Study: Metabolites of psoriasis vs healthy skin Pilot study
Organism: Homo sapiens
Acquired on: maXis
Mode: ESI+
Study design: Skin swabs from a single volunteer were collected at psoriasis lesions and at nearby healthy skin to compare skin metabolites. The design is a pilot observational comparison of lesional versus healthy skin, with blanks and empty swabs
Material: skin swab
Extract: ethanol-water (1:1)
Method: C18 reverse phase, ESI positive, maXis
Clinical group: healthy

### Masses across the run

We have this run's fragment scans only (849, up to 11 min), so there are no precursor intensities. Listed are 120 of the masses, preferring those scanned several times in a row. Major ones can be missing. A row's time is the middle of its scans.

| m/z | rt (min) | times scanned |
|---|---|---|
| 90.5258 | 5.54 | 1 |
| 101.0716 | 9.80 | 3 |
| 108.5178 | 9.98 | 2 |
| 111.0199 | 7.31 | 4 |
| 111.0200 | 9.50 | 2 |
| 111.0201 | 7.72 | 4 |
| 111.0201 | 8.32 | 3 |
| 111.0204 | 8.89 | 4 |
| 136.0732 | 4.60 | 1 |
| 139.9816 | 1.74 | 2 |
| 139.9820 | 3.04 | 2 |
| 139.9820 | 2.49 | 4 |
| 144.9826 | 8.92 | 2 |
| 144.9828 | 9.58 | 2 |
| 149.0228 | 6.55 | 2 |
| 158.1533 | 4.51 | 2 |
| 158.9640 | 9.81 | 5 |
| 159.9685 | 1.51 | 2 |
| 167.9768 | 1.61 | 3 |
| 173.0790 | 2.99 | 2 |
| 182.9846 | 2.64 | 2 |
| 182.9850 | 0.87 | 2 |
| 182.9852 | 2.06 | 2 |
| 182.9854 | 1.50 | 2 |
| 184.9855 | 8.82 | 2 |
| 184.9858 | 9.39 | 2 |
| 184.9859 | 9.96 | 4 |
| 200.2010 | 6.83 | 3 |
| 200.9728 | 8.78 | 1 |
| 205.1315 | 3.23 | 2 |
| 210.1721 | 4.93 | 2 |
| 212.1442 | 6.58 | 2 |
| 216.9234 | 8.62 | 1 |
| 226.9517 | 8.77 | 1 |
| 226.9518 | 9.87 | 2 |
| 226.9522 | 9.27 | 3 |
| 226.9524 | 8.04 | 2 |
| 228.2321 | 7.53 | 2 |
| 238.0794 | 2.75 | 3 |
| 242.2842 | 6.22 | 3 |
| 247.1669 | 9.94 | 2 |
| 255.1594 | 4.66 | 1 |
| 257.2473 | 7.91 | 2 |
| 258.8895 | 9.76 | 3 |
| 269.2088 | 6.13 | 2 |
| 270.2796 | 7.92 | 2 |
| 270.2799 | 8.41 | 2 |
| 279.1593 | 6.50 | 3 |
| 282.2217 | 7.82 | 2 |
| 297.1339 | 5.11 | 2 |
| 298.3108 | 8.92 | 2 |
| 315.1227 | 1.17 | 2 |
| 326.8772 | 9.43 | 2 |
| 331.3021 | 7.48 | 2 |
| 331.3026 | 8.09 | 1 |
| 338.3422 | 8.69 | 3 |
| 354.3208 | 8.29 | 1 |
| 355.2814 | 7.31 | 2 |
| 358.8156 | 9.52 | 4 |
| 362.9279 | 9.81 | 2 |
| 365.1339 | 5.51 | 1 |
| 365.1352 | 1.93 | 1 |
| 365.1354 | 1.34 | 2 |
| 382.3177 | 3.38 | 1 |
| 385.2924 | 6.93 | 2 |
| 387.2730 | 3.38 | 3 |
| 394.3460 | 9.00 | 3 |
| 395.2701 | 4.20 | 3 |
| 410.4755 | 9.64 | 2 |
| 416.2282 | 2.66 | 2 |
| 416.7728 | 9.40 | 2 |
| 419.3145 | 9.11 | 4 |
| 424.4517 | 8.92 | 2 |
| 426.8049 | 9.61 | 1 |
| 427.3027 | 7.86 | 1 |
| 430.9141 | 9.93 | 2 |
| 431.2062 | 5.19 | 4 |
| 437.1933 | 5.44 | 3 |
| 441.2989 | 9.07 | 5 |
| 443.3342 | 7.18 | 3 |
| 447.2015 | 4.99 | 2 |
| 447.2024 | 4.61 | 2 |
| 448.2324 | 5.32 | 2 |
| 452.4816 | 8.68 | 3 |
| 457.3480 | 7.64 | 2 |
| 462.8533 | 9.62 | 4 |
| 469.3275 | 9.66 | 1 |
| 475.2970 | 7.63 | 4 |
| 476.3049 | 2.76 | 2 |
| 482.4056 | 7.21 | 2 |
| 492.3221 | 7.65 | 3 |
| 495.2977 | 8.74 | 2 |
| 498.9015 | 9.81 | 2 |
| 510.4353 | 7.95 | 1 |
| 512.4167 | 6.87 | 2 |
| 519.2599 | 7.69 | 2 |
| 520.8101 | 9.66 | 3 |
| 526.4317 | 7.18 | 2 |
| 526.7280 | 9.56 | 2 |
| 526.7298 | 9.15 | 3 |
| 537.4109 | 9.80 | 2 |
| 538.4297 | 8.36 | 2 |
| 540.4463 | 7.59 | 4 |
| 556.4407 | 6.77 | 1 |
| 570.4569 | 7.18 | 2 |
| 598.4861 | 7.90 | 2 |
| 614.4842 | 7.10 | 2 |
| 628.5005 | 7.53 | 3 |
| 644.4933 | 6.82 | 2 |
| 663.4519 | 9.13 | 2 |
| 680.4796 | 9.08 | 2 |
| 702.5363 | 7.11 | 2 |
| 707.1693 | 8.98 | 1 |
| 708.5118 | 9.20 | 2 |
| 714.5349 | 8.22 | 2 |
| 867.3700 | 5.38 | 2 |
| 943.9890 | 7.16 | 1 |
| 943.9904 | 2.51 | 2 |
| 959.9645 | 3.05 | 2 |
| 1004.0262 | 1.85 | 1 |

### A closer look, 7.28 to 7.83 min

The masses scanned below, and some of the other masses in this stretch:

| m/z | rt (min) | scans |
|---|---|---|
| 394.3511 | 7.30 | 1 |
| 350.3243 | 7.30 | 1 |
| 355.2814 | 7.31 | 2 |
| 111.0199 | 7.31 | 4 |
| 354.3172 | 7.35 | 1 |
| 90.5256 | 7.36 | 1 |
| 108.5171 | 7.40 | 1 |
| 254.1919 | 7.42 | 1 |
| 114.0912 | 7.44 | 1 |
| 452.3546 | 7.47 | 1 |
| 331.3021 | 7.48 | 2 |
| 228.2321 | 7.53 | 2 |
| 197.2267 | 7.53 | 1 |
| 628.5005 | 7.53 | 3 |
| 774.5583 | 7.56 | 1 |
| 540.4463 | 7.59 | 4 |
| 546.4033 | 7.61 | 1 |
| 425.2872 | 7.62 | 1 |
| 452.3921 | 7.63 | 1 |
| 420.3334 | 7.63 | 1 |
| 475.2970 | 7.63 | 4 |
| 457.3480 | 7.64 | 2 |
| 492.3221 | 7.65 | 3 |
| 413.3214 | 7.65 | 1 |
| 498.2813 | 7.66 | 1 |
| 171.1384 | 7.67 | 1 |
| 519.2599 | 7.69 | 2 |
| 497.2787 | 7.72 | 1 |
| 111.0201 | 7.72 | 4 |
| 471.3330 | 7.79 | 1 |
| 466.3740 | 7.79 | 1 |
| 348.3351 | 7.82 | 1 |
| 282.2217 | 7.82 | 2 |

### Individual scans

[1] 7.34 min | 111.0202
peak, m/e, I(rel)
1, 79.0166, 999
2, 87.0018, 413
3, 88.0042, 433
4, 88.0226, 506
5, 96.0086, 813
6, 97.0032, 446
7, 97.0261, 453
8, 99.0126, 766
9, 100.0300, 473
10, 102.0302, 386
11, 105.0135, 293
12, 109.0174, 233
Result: Best ion formula, uncertain: C2H8O3P+. A better scan would help confirm this. Some main peaks are unassigned, so the spectrum may be mixed.

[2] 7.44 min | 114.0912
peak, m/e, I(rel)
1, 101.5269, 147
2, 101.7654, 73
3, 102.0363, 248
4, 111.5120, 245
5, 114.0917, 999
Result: Best ion formula, uncertain: C6H12NO+. May be an in-source fragment.

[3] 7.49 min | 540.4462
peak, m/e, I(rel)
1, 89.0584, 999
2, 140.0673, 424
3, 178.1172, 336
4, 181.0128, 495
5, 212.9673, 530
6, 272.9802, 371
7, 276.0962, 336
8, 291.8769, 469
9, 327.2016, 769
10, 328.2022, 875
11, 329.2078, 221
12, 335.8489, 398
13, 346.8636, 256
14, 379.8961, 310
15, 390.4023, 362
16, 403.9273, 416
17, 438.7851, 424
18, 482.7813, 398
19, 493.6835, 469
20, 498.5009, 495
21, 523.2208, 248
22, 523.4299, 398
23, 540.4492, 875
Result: Best ion formula, uncertain: C28H62NO8+. A better scan would help confirm this. Some main peaks are unassigned, so the spectrum may be mixed.

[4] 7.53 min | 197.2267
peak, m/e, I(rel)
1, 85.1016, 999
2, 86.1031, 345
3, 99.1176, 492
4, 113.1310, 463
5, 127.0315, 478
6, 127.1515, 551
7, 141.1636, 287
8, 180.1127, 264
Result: Best ion formula, uncertain: C14H29+. A better scan would help confirm this.

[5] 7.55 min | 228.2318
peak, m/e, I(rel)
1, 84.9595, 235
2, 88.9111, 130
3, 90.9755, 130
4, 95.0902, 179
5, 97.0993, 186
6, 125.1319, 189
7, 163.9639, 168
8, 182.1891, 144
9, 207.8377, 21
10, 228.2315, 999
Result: Best ion formula, uncertain: C14H30NO+. A better scan would help confirm this.

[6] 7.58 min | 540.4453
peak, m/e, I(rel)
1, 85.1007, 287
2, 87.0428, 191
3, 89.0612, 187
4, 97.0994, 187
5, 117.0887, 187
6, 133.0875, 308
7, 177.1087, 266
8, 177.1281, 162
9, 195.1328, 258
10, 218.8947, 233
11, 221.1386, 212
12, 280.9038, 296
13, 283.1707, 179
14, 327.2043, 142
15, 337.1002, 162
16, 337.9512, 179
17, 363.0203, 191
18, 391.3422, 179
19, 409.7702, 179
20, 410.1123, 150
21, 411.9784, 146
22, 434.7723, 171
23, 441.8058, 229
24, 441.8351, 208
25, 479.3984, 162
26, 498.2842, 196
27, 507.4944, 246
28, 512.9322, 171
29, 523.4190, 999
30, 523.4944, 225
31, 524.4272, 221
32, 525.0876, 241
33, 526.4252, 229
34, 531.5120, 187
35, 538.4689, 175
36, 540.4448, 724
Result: Best ion formula, uncertain: C28H62NO8+. A better scan would help confirm this. Some main peaks are unassigned, so the spectrum may be mixed.

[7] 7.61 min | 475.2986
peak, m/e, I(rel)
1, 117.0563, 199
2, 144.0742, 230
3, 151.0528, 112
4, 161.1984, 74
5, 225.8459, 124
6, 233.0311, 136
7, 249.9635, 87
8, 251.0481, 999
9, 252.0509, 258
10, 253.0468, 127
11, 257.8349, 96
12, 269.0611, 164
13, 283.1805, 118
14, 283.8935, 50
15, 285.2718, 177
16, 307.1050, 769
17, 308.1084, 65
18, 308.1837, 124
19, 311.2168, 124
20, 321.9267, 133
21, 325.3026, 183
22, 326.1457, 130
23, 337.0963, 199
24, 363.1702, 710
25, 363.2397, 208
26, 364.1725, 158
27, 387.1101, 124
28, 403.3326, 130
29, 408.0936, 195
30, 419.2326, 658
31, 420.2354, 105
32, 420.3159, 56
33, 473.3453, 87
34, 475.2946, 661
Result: Best ion formula, uncertain: C28H44O4P+. Some main peaks are unassigned, so the spectrum may be mixed.

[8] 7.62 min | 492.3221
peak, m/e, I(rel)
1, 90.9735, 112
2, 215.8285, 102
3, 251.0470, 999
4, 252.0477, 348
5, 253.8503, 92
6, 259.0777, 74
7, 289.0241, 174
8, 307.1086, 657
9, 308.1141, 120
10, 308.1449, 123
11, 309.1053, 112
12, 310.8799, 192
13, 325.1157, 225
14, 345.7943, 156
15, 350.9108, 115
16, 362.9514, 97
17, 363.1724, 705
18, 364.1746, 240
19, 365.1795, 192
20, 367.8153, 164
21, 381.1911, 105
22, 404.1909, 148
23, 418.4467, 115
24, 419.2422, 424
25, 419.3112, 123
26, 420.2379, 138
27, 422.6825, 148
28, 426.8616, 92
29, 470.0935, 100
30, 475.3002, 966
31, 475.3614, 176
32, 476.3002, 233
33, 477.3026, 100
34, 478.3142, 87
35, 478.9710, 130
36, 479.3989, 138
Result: Best ion formula, uncertain: C28H47NO4P+. A better scan would help confirm this. Some main peaks are unassigned, so the spectrum may be mixed.

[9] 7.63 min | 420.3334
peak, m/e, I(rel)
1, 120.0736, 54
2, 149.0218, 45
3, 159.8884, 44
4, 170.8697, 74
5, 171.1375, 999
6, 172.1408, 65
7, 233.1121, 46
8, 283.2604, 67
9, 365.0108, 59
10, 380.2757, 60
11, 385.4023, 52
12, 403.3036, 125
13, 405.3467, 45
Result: Formula candidates: C22H46NO6+, score 0.47.

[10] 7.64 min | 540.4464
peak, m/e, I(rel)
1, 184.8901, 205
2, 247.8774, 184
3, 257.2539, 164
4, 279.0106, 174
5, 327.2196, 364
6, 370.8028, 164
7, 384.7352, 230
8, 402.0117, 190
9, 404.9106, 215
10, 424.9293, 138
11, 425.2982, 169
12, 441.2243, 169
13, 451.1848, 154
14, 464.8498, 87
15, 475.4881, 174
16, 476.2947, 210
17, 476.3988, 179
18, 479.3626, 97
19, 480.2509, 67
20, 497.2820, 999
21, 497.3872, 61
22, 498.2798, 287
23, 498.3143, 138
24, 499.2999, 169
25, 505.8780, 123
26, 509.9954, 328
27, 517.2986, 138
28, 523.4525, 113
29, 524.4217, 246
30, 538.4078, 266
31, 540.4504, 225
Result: Best ion formula, uncertain: C28H62NO8+. A better scan would help confirm this. Some main peaks are unassigned, so the spectrum may be mixed.

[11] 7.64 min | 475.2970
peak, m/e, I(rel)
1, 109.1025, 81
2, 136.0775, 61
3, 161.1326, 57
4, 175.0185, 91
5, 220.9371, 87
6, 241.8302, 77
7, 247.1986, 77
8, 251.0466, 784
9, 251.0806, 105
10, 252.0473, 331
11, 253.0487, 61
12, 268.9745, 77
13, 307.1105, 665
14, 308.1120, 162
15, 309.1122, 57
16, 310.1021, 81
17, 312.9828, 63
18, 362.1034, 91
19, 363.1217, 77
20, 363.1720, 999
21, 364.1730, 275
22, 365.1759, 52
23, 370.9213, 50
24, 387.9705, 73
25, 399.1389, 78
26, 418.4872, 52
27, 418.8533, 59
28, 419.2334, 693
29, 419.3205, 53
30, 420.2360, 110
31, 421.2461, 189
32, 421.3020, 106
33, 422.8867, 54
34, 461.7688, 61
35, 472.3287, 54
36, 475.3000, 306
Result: Ion C28H44O4P+, likely [M+H]+ of C28H43O4P; structure open. Confidence 0.85. Class: Organic phosphoric acids and derivatives.
Annotated peaks: 161.1326: C12H17+; 251.0466: C12H12O4P+; 307.1105: C16H20O4P+; 363.1720: C20H28O4P+; 419.2334: C24H36O4P+ (C4H8 lost)

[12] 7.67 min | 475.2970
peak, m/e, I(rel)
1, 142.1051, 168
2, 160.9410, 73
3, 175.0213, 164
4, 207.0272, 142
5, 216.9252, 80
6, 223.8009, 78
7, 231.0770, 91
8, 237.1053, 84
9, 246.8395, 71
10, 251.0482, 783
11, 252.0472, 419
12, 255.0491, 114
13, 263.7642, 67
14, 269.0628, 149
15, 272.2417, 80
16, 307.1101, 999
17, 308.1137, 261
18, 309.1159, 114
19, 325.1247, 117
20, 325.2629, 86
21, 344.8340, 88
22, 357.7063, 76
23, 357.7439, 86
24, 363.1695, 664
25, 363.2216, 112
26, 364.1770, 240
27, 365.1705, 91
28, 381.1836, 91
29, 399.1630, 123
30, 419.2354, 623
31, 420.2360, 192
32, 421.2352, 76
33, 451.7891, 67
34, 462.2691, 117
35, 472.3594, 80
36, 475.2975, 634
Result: Ion C28H44O4P+, likely [M+H]+ of C28H43O4P; structure open.

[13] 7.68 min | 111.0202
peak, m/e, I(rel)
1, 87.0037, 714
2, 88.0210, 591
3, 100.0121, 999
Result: Best ion formula, uncertain: C2H8O3P+. A better scan would help confirm this. Some main peaks are unassigned, so the spectrum may be mixed.

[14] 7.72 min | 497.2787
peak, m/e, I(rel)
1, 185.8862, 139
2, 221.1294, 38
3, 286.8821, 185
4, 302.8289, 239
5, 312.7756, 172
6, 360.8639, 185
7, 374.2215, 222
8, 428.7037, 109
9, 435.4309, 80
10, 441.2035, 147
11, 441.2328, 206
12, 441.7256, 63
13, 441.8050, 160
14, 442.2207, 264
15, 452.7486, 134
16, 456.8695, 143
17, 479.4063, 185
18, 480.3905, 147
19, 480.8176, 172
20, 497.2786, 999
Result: Best ion formula, uncertain: C28H43NaO4P+. Another ion of the same compound would help confirm this. Some main peaks are unassigned, so the spectrum may be mixed.

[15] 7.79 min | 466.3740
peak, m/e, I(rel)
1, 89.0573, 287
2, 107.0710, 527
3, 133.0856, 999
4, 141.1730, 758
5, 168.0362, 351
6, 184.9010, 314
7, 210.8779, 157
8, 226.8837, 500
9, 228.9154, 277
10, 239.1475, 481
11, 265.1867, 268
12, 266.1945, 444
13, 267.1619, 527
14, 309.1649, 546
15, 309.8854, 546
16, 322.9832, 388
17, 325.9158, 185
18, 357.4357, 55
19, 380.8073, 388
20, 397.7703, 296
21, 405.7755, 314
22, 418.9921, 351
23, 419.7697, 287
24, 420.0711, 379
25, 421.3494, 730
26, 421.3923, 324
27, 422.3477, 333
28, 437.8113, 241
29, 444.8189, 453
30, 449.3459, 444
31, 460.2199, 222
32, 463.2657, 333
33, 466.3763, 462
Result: Losses from the precursor: NH3 to 449.3459.

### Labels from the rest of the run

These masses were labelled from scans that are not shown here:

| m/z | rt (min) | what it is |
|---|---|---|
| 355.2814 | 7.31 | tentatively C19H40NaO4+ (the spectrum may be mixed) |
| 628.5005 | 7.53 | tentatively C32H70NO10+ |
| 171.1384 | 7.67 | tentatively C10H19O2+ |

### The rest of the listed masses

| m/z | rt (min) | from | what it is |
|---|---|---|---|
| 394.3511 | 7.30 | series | likely a PEG-type polymer or detergent, in a series 44.026 Da apart in neutral mass |
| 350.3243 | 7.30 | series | likely a PEG-type polymer or detergent, in a series 44.026 Da apart in neutral mass |
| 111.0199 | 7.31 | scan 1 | tentatively C2H8O3P+ (the spectrum may be mixed) |
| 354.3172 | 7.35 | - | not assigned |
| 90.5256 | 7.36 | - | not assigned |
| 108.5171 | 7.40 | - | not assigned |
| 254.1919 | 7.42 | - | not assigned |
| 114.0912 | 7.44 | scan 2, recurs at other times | tentatively C6H12NO+ (perhaps background, or a peak's tail) |
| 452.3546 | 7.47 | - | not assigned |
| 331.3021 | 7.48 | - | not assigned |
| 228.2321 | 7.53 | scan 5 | tentatively C14H30NO+ |
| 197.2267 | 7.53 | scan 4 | tentatively C14H29+ |
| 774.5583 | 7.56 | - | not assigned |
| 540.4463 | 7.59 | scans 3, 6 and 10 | tentatively C28H62NO8+ (the spectrum may be mixed) |
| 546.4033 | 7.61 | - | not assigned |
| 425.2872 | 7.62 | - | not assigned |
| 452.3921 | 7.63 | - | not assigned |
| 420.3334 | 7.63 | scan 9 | not assigned |
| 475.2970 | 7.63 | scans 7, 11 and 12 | probably C28H43O4P [M+H]+ |
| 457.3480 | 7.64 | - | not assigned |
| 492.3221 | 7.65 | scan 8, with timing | probably [M+NH4]+ of the molecule that gives 475.2970 (C28H43O4P) |
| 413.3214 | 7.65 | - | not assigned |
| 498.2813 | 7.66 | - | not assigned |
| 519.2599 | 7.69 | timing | probably [M+2Na-H]+ of the molecule that gives 475.2970 (C28H43O4P) |
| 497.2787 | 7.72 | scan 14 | tentatively C28H43NaO4P+ (the spectrum may be mixed) |
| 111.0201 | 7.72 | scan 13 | tentatively C2H8O3P+ (the spectrum may be mixed) |
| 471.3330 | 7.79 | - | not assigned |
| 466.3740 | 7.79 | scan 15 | not assigned |
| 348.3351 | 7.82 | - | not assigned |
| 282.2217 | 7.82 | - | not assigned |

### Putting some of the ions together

- At 7.63 min, 3 masses probably come from one molecule, C28H43O4P: 475.2970 [M+H]+, 492.3221 [M+NH4]+ and 519.2599 [M+2Na-H]+.